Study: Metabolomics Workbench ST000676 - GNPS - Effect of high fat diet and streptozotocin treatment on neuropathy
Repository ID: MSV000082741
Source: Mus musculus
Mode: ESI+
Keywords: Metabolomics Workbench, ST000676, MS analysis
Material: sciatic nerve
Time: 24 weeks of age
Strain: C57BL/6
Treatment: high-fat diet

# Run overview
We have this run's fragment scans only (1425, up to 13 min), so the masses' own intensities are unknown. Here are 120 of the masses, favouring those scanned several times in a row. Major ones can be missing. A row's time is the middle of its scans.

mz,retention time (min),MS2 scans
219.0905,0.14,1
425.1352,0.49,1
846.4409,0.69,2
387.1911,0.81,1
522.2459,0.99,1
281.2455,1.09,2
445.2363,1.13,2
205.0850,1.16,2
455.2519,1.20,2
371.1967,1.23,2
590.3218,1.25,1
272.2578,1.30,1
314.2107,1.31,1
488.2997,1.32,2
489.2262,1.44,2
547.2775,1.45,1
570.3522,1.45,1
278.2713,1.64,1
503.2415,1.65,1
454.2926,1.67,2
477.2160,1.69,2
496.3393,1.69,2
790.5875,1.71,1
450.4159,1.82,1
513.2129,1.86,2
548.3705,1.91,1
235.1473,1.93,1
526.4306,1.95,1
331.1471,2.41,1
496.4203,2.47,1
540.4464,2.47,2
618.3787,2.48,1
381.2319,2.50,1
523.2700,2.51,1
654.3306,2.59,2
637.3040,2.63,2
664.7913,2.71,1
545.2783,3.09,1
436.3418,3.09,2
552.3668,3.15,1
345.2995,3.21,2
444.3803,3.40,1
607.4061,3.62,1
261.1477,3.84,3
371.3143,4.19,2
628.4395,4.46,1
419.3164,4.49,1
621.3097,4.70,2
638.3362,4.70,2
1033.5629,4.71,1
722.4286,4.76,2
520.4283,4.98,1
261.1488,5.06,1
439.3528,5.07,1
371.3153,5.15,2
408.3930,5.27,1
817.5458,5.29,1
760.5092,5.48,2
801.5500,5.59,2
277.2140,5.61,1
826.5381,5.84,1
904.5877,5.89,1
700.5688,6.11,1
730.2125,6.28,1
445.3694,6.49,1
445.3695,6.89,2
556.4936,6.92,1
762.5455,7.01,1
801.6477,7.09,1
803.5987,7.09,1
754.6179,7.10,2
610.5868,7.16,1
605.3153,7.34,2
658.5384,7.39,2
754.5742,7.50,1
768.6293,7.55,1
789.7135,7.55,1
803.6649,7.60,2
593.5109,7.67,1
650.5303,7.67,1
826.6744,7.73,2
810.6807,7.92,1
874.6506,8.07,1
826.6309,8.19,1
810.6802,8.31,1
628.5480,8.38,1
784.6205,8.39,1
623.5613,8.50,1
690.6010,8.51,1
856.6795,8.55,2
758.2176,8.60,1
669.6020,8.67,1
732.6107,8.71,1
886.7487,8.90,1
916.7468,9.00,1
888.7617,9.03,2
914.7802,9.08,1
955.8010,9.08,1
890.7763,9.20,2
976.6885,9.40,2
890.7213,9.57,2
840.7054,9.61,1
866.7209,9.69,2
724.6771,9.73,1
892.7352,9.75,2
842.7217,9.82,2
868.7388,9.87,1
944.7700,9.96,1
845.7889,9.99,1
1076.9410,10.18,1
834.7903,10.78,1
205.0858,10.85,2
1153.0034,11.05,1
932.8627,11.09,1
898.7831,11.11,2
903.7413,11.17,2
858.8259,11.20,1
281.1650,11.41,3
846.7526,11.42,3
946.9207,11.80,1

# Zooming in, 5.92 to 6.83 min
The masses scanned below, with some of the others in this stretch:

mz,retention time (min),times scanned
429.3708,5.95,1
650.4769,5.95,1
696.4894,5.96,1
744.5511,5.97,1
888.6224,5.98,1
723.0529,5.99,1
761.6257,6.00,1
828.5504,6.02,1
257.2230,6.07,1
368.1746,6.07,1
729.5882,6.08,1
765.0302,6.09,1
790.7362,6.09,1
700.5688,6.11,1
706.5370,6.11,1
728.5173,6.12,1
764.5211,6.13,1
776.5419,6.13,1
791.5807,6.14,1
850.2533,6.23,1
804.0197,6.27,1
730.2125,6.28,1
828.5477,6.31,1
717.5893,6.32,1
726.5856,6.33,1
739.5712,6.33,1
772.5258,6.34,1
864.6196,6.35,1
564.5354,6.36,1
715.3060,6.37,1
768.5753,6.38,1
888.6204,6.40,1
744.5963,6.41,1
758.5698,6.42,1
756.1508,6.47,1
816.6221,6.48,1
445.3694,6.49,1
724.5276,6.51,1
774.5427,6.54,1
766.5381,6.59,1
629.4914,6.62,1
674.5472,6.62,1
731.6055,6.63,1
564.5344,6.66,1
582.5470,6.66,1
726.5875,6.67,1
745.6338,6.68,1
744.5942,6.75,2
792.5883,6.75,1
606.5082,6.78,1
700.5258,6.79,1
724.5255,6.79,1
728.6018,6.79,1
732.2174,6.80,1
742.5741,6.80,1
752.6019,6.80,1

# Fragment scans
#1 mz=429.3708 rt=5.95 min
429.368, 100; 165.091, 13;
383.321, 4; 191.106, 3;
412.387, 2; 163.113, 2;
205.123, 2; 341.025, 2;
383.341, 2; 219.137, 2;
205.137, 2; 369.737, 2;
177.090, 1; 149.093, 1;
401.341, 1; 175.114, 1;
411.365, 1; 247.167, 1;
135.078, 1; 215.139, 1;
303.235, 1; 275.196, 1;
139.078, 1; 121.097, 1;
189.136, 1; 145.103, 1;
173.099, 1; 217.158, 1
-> Ranked ion formulas (unconfirmed): C29H49O2+ 0.16.

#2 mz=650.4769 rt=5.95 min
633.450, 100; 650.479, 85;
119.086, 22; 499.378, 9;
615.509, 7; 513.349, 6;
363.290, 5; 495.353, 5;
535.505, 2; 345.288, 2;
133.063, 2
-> Losses from the precursor: NH3 to 633.450. Low-mass fragments fit 119.086 C9H11+.

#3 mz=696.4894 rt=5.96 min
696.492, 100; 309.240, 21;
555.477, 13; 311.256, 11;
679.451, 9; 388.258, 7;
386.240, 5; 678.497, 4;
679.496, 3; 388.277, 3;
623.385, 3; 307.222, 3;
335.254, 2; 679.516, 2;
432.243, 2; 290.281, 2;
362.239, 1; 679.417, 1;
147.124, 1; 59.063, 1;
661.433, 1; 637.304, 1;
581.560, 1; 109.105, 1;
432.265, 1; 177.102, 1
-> Likely the lipid PE O-34:5 (C39H70NO7P, [M+H]+). (p = 0.70).
Peaks: 290.281 C20H36N+; 309.240 C19H33O3+; 311.256 C19H35O3+; 388.258 C20H39NO4P+; 555.477 C37H63O3+ (loss of C2H8NO4P); 679.496 C39H70NO6P+•; 696.492 C39H71NO7P+ (precursor)

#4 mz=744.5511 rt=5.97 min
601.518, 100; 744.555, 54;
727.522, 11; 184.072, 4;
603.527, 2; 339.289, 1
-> Ion formula probably C41H79NO8P+. (p = 0.82). Likely class: Glycerophospholipids.
Peaks: 601.518 C39H69O4+; 727.522 C41H76O8P+ (loss of NH3); 744.555 C41H79NO8P+ (precursor)

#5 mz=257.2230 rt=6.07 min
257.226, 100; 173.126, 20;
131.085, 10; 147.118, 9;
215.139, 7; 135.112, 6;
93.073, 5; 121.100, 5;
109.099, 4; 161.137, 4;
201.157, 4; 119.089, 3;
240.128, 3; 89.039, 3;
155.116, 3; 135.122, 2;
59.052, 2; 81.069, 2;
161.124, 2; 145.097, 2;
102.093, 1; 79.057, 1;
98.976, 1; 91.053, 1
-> Low-mass fragments fit 135.112 C5H15N2O2+.

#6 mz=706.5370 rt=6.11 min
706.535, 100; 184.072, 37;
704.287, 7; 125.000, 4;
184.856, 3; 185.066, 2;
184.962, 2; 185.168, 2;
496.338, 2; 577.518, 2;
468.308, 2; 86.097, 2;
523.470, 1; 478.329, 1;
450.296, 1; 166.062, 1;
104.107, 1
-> Fragments are those of a phosphatidylcholine. Mass fits PC 30:0, C38H76NO8P, as [M+H]+.
Peaks: 125.000 C2H6O4P+; 184.072 C5H15NO4P+; 468.308 C22H47NO7P+; 496.338 C24H51NO7P+; 523.470 C33H63O4+ (loss of C5H14NO4P); 577.518 C37H69O4+; 706.535 C38H77NO8P+ (precursor)

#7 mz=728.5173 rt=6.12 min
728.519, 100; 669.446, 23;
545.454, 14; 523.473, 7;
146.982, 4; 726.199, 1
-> Appears at about the same time as scan 6, and together they fit one molecule, C38H76NO8P, as [M+H]+ there and [M+Na]+ here. So this ion is probably C38H76NNaO8P+.
Peaks: 146.982 C2H5NaO4P+; 669.446 C35H67NaO8P+ (loss of C3H9N); 728.519 C38H76NNaO8P+ (precursor)

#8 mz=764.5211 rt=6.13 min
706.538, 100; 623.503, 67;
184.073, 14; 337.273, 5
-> Ion formula probably C43H75NO8P+.

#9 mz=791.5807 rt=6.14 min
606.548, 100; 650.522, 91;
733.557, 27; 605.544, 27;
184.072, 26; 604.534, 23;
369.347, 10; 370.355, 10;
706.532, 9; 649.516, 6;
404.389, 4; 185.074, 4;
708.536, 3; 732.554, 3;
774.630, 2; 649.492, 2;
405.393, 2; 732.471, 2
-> A weak lead: PC O-38:7, C46H80NO7P, [M+H]+. The selected precursor is its M+1 isotope peak. (p = 0.56)

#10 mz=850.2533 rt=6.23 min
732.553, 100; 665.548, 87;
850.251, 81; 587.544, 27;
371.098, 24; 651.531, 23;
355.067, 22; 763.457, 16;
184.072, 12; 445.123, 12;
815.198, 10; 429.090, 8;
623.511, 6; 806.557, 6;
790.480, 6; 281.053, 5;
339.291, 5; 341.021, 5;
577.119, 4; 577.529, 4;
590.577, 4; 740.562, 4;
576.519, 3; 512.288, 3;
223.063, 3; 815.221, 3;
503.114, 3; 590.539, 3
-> Reads as siloxane background ion. This scan alone may not settle the call. (p = 0.93)

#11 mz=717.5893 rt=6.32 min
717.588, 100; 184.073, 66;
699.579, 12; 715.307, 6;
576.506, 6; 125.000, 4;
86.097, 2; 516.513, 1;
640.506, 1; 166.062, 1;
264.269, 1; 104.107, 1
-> SM 35:1;O2, C40H81N2O6P, [M+H]+; sphingomyelin by its class-specific fragments.
Peaks: 125.000 C2H6O4P+; 184.073 C5H15NO4P+; 699.579 C40H80N2O5P+ (loss of H2O); 717.588 C40H82N2O6P+ (precursor)

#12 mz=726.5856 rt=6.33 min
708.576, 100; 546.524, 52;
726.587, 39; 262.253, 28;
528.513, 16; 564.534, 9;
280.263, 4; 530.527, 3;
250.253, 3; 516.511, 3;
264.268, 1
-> A weak lead: HexCer 36:2;O2, C42H79NO8, [M+H]+. (p = 0.64).
Peaks: 262.253 C18H32N+; 528.513 C36H66NO+ (loss of C6H14O7); 546.524 C36H68NO2+ (loss of C6H12O6); 564.534 C36H70NO3+ (loss of C6H10O5); 708.576 C42H78NO7+ (loss of H2O); 726.587 C42H80NO8+ (precursor)

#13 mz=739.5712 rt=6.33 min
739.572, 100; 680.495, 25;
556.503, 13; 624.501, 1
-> Appears at about the same time as scan 11, and the two masses fit one molecule, C40H81N2O6P, as [M+H]+ there and [M+Na]+ here. Likely the lipid SM 35:1;O2 (C40H81N2O6P, [M+Na]+). (p = 0.82).
Peaks: 556.503 C35H67NNaO2+ (loss of C5H14NO4P); 680.495 C37H72NNaO6P+ (loss of C3H9N); 739.572 C40H81N2NaO6P+ (precursor)

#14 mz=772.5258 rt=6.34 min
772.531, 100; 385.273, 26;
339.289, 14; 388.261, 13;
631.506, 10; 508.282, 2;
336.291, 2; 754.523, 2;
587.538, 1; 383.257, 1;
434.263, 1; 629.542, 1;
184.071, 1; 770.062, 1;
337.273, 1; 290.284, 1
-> Likely the lipid PE O-40:9 (C45H74NO7P, [M+H]+). (p = 0.72).
Peaks: 336.291 C21H38NO2+; 339.289 C21H39O3+; 385.273 C25H37O3+; 434.263 C21H41NO6P+; 508.282 C27H43NO6P+; 587.538 C39H71O3+ (loss of C6H4NO4P); 631.506 C43H67O3+ (loss of C2H8NO4P); 772.531 C45H75NO7P+ (precursor)

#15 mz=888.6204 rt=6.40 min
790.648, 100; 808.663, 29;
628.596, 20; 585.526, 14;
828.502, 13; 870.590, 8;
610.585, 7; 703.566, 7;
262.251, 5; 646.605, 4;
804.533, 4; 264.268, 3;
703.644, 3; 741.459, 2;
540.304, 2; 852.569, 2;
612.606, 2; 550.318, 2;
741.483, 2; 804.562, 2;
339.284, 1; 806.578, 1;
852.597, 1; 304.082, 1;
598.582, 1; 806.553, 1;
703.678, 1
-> A weak lead: SHexCer 42:3;O2, C48H89NO11S, [M+H]+. (p = 0.96).
Peaks: 262.251 C18H32N+; 790.648 C48H88NO7+ (loss of H2O4S); 808.663 C48H90NO8+ (loss of SO3)

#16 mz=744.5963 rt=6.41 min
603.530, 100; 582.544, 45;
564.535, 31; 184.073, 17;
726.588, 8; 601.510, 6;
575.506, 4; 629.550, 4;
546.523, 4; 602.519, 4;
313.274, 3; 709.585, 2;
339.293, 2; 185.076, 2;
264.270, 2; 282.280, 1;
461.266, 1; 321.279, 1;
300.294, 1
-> Ion formula probably C42H82NO9+. This scan alone may not settle the call. (p = 0.70).
Peaks: 564.535 C36H70NO3+ (loss of C6H12O6); 582.544 C36H72NO4+ (loss of C6H10O5); 603.530 C39H71O4+; 726.588 C42H80NO8+ (loss of H2O)

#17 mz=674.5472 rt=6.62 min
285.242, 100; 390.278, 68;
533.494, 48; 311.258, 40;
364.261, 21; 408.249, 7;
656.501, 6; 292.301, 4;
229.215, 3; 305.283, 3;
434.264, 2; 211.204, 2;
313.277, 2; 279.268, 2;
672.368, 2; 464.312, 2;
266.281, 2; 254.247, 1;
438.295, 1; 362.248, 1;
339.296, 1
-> Ranked ion formulas (unconfirmed): C38H77NO6P+ 0.68. Assuming C38H77NO6P+: fragment formulas: 533.494 C35H65O3+, 408.249 C19H39NO6P+, 390.278 C20H41NO4P+, 311.258 C19H35O3+, 285.242 C17H33O3+.

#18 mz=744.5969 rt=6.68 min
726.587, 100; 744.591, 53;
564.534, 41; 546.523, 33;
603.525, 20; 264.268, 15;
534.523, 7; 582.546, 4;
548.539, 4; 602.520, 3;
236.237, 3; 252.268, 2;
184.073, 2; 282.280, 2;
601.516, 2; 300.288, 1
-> A weak lead: HexCer 36:1;O3, C42H81NO9, [M+H]+. (p = 0.54).
Peaks: 264.268 C18H34N+; 534.523 C35H68NO2+; 546.523 C36H68NO2+ (loss of C6H14O7); 548.539 C36H70NO2+ (loss of C6H12O7); 564.534 C36H70NO3+ (loss of C6H12O6); 582.546 C36H72NO4+ (loss of C6H10O5); 726.587 C42H80NO8+ (loss of H2O); 744.591 C42H82NO9+ (precursor)

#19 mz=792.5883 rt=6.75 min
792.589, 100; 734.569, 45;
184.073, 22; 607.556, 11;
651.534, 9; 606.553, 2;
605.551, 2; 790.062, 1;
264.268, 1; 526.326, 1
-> Ion formula probably C46H83NO7P+.

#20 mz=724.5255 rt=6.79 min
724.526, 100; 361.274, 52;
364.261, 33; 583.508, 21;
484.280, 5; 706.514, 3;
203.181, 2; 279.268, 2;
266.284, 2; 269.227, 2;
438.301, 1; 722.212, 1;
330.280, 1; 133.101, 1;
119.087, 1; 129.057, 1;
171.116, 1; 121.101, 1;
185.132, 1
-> A weak lead: PE O-36:5, C41H74NO7P, [M+H]+. (p = 0.59).
Peaks: 266.284 C18H36N+; 279.268 C19H35O+; 361.274 C23H37O3+; 484.280 C25H43NO6P+; 583.508 C39H67O3+ (loss of C2H8NO4P); 706.514 C41H73NO6P+ (loss of H2O); 724.526 C41H75NO7P+ (precursor)

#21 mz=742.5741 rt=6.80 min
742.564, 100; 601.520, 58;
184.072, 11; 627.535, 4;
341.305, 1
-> A weak lead: PC O-34:3, C42H80NO7P, [M+H]+. This scan alone may not settle the call. (p = 0.70).
Peaks: 184.072 C5H15NO4P+; 601.520 C39H69O4+; 627.535 C41H71O4+; 742.564 C42H81NO7P+ (precursor)

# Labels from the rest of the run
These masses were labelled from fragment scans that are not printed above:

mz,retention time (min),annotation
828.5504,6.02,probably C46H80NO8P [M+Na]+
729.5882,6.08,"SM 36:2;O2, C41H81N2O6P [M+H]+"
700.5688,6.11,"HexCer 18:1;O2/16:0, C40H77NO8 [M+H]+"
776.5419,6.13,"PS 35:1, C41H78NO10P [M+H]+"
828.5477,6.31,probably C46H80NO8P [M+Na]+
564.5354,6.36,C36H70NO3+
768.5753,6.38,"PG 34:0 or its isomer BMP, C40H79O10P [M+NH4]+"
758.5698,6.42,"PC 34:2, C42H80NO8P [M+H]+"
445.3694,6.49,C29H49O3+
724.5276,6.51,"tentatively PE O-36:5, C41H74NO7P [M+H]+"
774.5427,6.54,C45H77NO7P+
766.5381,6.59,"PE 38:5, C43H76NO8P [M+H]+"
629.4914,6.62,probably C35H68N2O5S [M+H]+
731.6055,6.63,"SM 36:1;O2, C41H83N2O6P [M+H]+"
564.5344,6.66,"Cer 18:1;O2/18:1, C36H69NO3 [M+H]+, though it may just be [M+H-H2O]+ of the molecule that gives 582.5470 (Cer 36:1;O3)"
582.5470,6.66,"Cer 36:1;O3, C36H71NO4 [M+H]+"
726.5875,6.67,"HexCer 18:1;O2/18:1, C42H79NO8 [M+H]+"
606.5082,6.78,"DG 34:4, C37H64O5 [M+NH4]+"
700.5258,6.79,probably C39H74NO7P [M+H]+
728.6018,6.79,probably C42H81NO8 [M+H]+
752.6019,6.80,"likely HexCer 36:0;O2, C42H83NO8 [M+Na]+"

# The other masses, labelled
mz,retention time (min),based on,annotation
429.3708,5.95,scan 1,not assigned
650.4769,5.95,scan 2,not assigned
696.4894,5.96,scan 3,"likely PE O-34:5, C39H70NO7P [M+H]+"
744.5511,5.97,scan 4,tentatively C41H79NO8P+
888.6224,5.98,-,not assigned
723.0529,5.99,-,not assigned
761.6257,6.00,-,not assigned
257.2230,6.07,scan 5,not assigned
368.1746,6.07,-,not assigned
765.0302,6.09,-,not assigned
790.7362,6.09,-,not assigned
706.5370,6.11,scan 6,"PC 30:0, C38H76NO8P [M+H]+"
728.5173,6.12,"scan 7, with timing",probably [M+Na]+ of the molecule that gives 706.5370 (PC 30:0)
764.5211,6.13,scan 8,tentatively C43H75NO8P+
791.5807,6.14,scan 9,perhaps an isotope peak of C46H81NO7P+
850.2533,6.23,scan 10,probably a siloxane background ion
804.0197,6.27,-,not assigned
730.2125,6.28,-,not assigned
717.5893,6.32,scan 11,"SM 35:1;O2, C40H81N2O6P [M+H]+"
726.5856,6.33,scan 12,"tentatively HexCer 36:2;O2, C42H79NO8 [M+H]+"
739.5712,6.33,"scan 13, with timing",probably [M+Na]+ of the molecule that gives 717.5893 (SM 35:1;O2)
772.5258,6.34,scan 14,"likely PE O-40:9, C45H74NO7P [M+H]+"
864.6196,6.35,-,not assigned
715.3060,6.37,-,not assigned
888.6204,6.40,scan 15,"tentatively SHexCer 42:3;O2, C48H89NO11S [M+H]+"
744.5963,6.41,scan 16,tentatively C42H82NO9+
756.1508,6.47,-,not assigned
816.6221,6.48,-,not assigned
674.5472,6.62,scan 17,not assigned
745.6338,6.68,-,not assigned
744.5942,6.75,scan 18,"tentatively HexCer 36:1;O3, C42H81NO9 [M+H]+"
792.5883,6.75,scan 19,tentatively C46H83NO7P+
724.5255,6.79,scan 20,"tentatively PE O-36:5, C41H74NO7P [M+H]+"
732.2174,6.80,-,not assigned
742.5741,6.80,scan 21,"tentatively PC O-34:3, C42H80NO7P [M+H]+"

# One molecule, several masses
- At 6.11 min, 2 masses probably come from one molecule, PC 30:0 (C38H76NO8P): 706.5370 [M+H]+ and 728.5173 [M+Na]+.
- At 6.32 min, 2 masses probably come from one molecule, SM 35:1;O2 (C40H81N2O6P): 717.5893 [M+H]+ and 739.5712 [M+Na]+.